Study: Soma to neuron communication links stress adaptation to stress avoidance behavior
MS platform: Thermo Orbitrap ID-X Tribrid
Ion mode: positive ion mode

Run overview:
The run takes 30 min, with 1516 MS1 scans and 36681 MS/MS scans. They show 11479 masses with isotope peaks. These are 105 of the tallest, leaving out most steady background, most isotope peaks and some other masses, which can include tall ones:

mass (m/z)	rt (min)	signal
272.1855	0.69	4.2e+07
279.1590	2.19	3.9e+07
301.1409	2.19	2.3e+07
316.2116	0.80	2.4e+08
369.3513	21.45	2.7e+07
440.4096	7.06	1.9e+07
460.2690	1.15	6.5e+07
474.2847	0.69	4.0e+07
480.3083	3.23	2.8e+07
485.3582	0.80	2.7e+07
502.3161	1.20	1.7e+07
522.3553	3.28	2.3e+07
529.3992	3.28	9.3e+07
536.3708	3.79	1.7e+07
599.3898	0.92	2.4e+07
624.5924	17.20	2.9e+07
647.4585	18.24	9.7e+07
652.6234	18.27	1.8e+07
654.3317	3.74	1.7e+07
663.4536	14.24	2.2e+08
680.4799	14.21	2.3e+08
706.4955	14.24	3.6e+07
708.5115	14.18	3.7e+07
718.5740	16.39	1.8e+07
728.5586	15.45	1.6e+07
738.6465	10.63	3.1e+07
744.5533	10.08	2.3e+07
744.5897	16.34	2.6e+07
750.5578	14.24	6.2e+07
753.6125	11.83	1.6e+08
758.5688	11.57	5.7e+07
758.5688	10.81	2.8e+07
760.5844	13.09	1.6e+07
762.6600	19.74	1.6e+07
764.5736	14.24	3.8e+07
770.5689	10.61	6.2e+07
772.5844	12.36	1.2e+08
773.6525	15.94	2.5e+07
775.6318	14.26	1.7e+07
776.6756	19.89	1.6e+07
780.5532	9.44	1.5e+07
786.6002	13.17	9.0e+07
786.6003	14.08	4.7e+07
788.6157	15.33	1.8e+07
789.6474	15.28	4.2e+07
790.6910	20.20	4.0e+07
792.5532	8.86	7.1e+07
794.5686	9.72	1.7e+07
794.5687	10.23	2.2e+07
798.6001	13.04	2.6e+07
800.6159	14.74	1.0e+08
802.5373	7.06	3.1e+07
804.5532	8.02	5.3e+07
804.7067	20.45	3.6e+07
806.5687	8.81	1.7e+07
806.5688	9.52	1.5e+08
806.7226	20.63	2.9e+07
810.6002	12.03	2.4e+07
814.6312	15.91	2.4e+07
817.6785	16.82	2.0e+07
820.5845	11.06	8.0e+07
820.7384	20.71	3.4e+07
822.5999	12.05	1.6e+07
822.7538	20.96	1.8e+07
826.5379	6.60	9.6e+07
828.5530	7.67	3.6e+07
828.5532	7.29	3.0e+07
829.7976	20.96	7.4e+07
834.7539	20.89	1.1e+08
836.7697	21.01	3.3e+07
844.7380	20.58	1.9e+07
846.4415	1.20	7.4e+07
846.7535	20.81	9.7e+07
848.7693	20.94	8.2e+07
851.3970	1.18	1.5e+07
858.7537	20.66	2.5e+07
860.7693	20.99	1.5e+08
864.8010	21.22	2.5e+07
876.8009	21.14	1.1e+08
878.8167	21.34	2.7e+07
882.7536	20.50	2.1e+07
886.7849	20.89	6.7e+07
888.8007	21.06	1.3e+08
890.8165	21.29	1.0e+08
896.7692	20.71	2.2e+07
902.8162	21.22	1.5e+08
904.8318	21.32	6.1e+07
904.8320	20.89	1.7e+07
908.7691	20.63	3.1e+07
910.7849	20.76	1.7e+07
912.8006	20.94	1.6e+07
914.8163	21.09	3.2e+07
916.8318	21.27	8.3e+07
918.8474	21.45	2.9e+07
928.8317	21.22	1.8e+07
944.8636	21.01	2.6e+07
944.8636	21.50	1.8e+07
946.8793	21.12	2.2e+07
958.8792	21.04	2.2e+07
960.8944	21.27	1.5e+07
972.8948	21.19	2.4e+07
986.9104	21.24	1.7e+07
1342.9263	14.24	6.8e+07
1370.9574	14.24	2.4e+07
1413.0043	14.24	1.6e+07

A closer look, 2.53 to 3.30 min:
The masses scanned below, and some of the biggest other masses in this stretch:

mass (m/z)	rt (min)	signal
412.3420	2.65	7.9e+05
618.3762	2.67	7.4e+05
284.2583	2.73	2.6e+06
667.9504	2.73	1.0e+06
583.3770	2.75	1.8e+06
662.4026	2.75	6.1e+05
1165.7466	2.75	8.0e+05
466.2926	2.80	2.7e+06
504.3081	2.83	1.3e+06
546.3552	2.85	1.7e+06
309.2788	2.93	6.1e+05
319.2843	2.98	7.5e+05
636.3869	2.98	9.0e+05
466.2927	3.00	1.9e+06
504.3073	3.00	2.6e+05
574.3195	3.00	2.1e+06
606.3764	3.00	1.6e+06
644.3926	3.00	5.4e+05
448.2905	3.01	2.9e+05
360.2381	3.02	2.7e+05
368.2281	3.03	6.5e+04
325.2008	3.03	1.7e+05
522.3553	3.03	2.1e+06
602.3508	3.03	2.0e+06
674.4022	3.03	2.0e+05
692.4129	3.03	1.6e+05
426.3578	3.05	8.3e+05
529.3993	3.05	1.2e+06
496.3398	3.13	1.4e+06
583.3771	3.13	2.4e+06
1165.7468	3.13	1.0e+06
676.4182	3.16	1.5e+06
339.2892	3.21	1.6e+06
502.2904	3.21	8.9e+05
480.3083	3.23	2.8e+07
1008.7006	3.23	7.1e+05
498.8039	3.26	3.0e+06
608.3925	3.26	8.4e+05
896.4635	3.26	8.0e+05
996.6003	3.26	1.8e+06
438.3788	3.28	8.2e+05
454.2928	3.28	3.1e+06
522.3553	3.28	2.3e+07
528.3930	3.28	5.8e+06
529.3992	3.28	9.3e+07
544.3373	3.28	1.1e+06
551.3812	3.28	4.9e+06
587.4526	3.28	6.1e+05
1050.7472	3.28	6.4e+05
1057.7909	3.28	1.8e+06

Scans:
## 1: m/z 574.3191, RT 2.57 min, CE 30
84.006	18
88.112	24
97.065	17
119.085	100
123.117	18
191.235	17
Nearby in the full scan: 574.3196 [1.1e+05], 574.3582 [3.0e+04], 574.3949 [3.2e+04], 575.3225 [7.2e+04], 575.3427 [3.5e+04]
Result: Low-mass fragments fit 123.117 C9H15+, 119.085 C9H11+, 97.065 C6H9O+, 88.112 C5H14N+.

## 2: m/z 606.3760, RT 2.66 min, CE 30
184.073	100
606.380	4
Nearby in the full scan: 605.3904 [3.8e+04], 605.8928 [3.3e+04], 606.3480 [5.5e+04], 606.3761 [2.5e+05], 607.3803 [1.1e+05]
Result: Likely formula C30H58NO10P ([M+H-H2O]+, ion C30H57NO9P+).
Peak assignments:
606.380 = C30H57NO9P+ precursor
184.073 = C5H15NO4P+

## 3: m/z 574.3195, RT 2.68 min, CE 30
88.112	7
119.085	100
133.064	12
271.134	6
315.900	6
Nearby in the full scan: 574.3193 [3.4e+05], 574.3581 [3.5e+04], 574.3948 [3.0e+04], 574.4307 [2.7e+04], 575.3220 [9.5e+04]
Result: Formula candidates: C32H48NO6S+, score 0.78. Assuming C32H48NO6S+: peaks explained: 133.064 C9H9O+, 119.085 C9H11+, 88.112 C5H14N+.

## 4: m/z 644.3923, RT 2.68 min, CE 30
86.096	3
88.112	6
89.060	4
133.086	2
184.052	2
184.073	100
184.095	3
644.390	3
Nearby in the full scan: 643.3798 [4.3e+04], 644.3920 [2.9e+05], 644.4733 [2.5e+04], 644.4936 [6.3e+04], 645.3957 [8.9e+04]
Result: Tentative composition C33H59NO9P+. This ion alone may not settle the call.
Peak assignments:
644.390 = C33H59NO9P+ precursor
184.073 = C5H15NO4P+
88.112 = C5H14N+

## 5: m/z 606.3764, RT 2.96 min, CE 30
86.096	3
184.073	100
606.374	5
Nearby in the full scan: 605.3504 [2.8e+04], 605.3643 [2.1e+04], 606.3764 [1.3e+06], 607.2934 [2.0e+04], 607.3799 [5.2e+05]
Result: Tentatively the lipid PC 22:2;O (C30H56NO9P, [M+H]+).
Peak assignments:
606.374 = C30H57NO9P+ precursor
184.073 = C5H15NO4P+

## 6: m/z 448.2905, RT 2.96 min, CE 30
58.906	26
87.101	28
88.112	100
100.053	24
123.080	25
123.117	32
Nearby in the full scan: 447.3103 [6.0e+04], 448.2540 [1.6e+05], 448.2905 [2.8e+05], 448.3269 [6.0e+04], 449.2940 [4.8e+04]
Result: Formula candidates: C22H42NO8+, score 0.52. Assuming C22H42NO8+: fragments: 123.117 C9H15+, 123.080 C8H11O+. The spectrum may be mixed.

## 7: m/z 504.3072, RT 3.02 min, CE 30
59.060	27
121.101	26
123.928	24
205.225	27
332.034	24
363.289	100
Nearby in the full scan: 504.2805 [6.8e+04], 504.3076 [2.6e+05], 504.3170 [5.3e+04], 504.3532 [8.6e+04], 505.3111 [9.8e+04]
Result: [M+H]+ of LPE 20:3, C25H46NO7P (rule-based lipid annotation).
Peak assignments:
363.289 = C23H39O3+
121.101 = C9H13+

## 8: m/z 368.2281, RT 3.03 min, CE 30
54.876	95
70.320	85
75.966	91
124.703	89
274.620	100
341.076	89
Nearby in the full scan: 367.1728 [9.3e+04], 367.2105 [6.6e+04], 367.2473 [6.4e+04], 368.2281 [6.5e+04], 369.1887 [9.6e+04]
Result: Tentative composition C16H34NO8+. This ion alone may not settle the call. Some main peaks are unassigned, so the spectrum may be mixed.

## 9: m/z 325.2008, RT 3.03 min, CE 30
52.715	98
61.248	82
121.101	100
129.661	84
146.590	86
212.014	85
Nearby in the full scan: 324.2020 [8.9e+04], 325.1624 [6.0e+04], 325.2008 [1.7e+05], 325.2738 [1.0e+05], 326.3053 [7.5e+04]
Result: The ion is C18H29O5+. This scan alone may not settle the call. Some main peaks are unassigned, so the spectrum may be mixed. The spectrum may be mixed.

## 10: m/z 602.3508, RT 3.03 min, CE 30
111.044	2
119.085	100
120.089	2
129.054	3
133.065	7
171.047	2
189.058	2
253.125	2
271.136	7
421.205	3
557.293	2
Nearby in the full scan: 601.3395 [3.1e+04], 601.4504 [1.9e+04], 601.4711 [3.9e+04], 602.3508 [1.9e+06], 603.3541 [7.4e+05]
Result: Formula candidates: C34H52NO6S+, score 0.81. Assuming C34H52NO6S+: fragments: 271.136 C14H23O3S+, 133.065 C9H9O+, 119.085 C9H11+.

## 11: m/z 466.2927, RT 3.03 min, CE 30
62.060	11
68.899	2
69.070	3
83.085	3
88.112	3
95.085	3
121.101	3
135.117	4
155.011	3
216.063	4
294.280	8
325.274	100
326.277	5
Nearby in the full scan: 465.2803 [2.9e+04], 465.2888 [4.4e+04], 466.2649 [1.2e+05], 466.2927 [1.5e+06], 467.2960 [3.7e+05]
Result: LPE 17:1, C22H44NO7P, [M+H]+; lysophosphatidylethanolamine by its class-specific fragments. The chain is known only by its carbons and double bonds.
Peak assignments:
325.274 = C20H37O3+
216.063 = C5H15NO6P+
62.060 = C2H8NO+

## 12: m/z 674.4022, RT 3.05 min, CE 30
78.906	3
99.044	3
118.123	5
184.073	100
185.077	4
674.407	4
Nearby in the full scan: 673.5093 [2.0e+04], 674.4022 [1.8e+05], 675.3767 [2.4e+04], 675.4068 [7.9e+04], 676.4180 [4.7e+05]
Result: Likely the lipid PS 28:3 (C34H60NO10P, [M+H]+). This scan alone may not settle the call.
Peak assignments:
674.407 = C34H61NO10P+ precursor
184.073 = C5H15NO4P+
118.123 = C6H16NO+

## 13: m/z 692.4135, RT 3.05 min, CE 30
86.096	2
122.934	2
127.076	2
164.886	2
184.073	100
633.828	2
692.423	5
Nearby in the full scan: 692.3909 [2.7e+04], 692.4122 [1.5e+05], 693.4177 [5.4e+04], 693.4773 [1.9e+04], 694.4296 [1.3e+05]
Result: Tentative composition C34H63NO11P+. This ion alone may not settle the call.
Peak assignments:
184.073 = C5H15NO4P+

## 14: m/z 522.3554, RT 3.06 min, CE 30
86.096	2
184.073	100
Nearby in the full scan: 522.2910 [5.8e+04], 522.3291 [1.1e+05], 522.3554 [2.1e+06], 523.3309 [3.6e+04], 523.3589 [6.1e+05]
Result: The ion is C26H53NO7P+.
Peak assignments:
184.073 = C5H15NO4P+

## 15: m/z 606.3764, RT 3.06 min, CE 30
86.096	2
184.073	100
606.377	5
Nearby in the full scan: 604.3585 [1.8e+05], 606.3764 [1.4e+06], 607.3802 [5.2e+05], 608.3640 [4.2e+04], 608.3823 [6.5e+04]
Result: Tentatively the lipid PC 22:2;O (C30H56NO9P, [M+H]+).
Peak assignments:
606.377 = C30H57NO9P+ precursor
184.073 = C5H15NO4P+

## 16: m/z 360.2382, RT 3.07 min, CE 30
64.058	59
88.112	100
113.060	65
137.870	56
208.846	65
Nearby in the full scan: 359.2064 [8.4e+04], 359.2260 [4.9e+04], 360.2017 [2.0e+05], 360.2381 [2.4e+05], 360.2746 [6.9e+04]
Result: The ion is C18H34NO6+. This scan alone may not settle the call. Some main peaks are unassigned, so the spectrum may be mixed. The spectrum may be mixed.

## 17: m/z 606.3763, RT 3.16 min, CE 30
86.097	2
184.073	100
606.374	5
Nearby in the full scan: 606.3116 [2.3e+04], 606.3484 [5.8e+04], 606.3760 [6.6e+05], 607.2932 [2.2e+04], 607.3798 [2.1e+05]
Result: Tentatively the lipid PC 22:2;O (C30H56NO9P, [M+H]+).
Peak assignments:
606.374 = C30H57NO9P+ precursor
184.073 = C5H15NO4P+

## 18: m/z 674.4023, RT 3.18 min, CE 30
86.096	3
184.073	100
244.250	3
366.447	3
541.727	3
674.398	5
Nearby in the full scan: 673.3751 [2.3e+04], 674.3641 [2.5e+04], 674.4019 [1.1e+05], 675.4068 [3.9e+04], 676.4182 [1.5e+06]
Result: Tentative composition C34H61NO10P+.
Peak assignments:
674.398 = C34H61NO10P+ precursor
184.073 = C5H15NO4P+

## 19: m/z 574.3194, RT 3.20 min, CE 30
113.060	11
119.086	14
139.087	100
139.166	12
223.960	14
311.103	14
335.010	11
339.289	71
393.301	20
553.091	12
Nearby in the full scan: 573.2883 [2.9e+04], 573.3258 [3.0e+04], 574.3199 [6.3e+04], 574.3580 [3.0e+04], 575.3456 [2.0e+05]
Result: Low-mass fragments fit 139.087 C7H11N2O+, 119.086 C9H11+.

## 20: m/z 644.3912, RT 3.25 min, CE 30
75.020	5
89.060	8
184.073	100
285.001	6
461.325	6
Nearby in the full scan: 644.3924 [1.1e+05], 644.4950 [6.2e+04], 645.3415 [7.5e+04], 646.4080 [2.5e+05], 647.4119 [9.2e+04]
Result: Tentative composition C33H59NO9P+. This ion alone may not settle the call.
Peak assignments:
461.325 = C28H45O5+
184.073 = C5H15NO4P+

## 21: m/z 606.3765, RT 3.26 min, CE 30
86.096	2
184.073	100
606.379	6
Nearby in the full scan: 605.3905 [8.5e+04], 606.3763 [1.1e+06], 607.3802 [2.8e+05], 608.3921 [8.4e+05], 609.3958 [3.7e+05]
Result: Tentatively the lipid PC 22:2;O (C30H56NO9P, [M+H]+).
Peak assignments:
606.379 = C30H57NO9P+ precursor
184.073 = C5H15NO4P+

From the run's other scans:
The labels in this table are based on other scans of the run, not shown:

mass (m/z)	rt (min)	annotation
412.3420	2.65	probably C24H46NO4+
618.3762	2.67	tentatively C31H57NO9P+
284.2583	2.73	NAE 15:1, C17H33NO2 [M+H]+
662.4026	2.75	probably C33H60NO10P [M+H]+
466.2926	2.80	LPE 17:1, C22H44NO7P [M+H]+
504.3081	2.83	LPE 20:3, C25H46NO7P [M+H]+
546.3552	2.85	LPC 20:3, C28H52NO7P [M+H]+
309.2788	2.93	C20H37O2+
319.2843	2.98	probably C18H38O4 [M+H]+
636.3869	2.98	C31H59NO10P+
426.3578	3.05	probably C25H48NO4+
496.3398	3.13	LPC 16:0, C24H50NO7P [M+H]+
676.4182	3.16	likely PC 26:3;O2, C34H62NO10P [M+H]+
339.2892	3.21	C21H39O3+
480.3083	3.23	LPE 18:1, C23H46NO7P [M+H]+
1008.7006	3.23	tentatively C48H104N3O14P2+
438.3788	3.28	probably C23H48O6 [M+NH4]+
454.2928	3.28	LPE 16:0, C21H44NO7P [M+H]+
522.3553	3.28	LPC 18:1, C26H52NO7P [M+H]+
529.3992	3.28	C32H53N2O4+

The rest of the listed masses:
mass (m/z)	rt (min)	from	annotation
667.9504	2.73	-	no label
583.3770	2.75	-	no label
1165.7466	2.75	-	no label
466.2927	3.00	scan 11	LPE 17:1, C22H44NO7P [M+H]+
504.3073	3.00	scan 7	LPE 20:3, C25H46NO7P [M+H]+
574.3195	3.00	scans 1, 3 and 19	no label
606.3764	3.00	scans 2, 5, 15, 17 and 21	tentatively PC 22:2;O, C30H56NO9P [M+H]+
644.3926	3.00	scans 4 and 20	tentatively C33H59NO9P+
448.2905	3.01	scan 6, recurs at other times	no label (perhaps background, or a peak's tail)
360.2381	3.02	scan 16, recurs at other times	probably C18H34NO6+ (the spectrum may be mixed) (perhaps background, or a peak's tail)
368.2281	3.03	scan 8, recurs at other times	tentatively C16H34NO8+ (the spectrum may be mixed) (perhaps background, or a peak's tail)
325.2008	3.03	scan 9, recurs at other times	probably C18H29O5+ (the spectrum may be mixed) (perhaps background, or a peak's tail)
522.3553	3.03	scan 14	C26H53NO7P+
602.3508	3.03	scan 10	no label
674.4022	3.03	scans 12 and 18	likely PS 28:3, C34H60NO10P [M+H]+
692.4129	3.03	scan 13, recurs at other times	tentatively C34H63NO11P+ (perhaps background, or a peak's tail)
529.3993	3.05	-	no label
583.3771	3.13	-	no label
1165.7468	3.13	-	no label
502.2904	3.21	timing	probably [M+Na]+ of the molecule that gives 480.3083 (LPE 18:1)
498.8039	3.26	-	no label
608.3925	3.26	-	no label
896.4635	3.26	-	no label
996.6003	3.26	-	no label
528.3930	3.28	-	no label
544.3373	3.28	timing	probably [M+Na]+ of the molecule that gives 522.3553 (LPC 18:1)
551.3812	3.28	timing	probably [M+Na]+ of the molecule that gives 529.3992 (C32H52N2O4)
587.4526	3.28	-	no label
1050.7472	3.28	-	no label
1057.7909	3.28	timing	probably [2M+H]+ of the molecule that gives 529.3992 (C32H52N2O4)

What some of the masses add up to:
- At 3.23 min, 2 masses probably come from one molecule, LPE 18:1 (C23H46NO7P): 480.3083 [M+H]+ and 502.2904 [M+Na]+.
- At 3.28 min, 2 masses probably come from one molecule, LPC 18:1 (C26H52NO7P): 522.3553 [M+H]+ and 544.3373 [M+Na]+.
- At 3.28 min, 3 masses probably come from one molecule, C32H52N2O4: 529.3992 [M+H]+, 551.3812 [M+Na]+ and 1057.7909 [2M+H]+.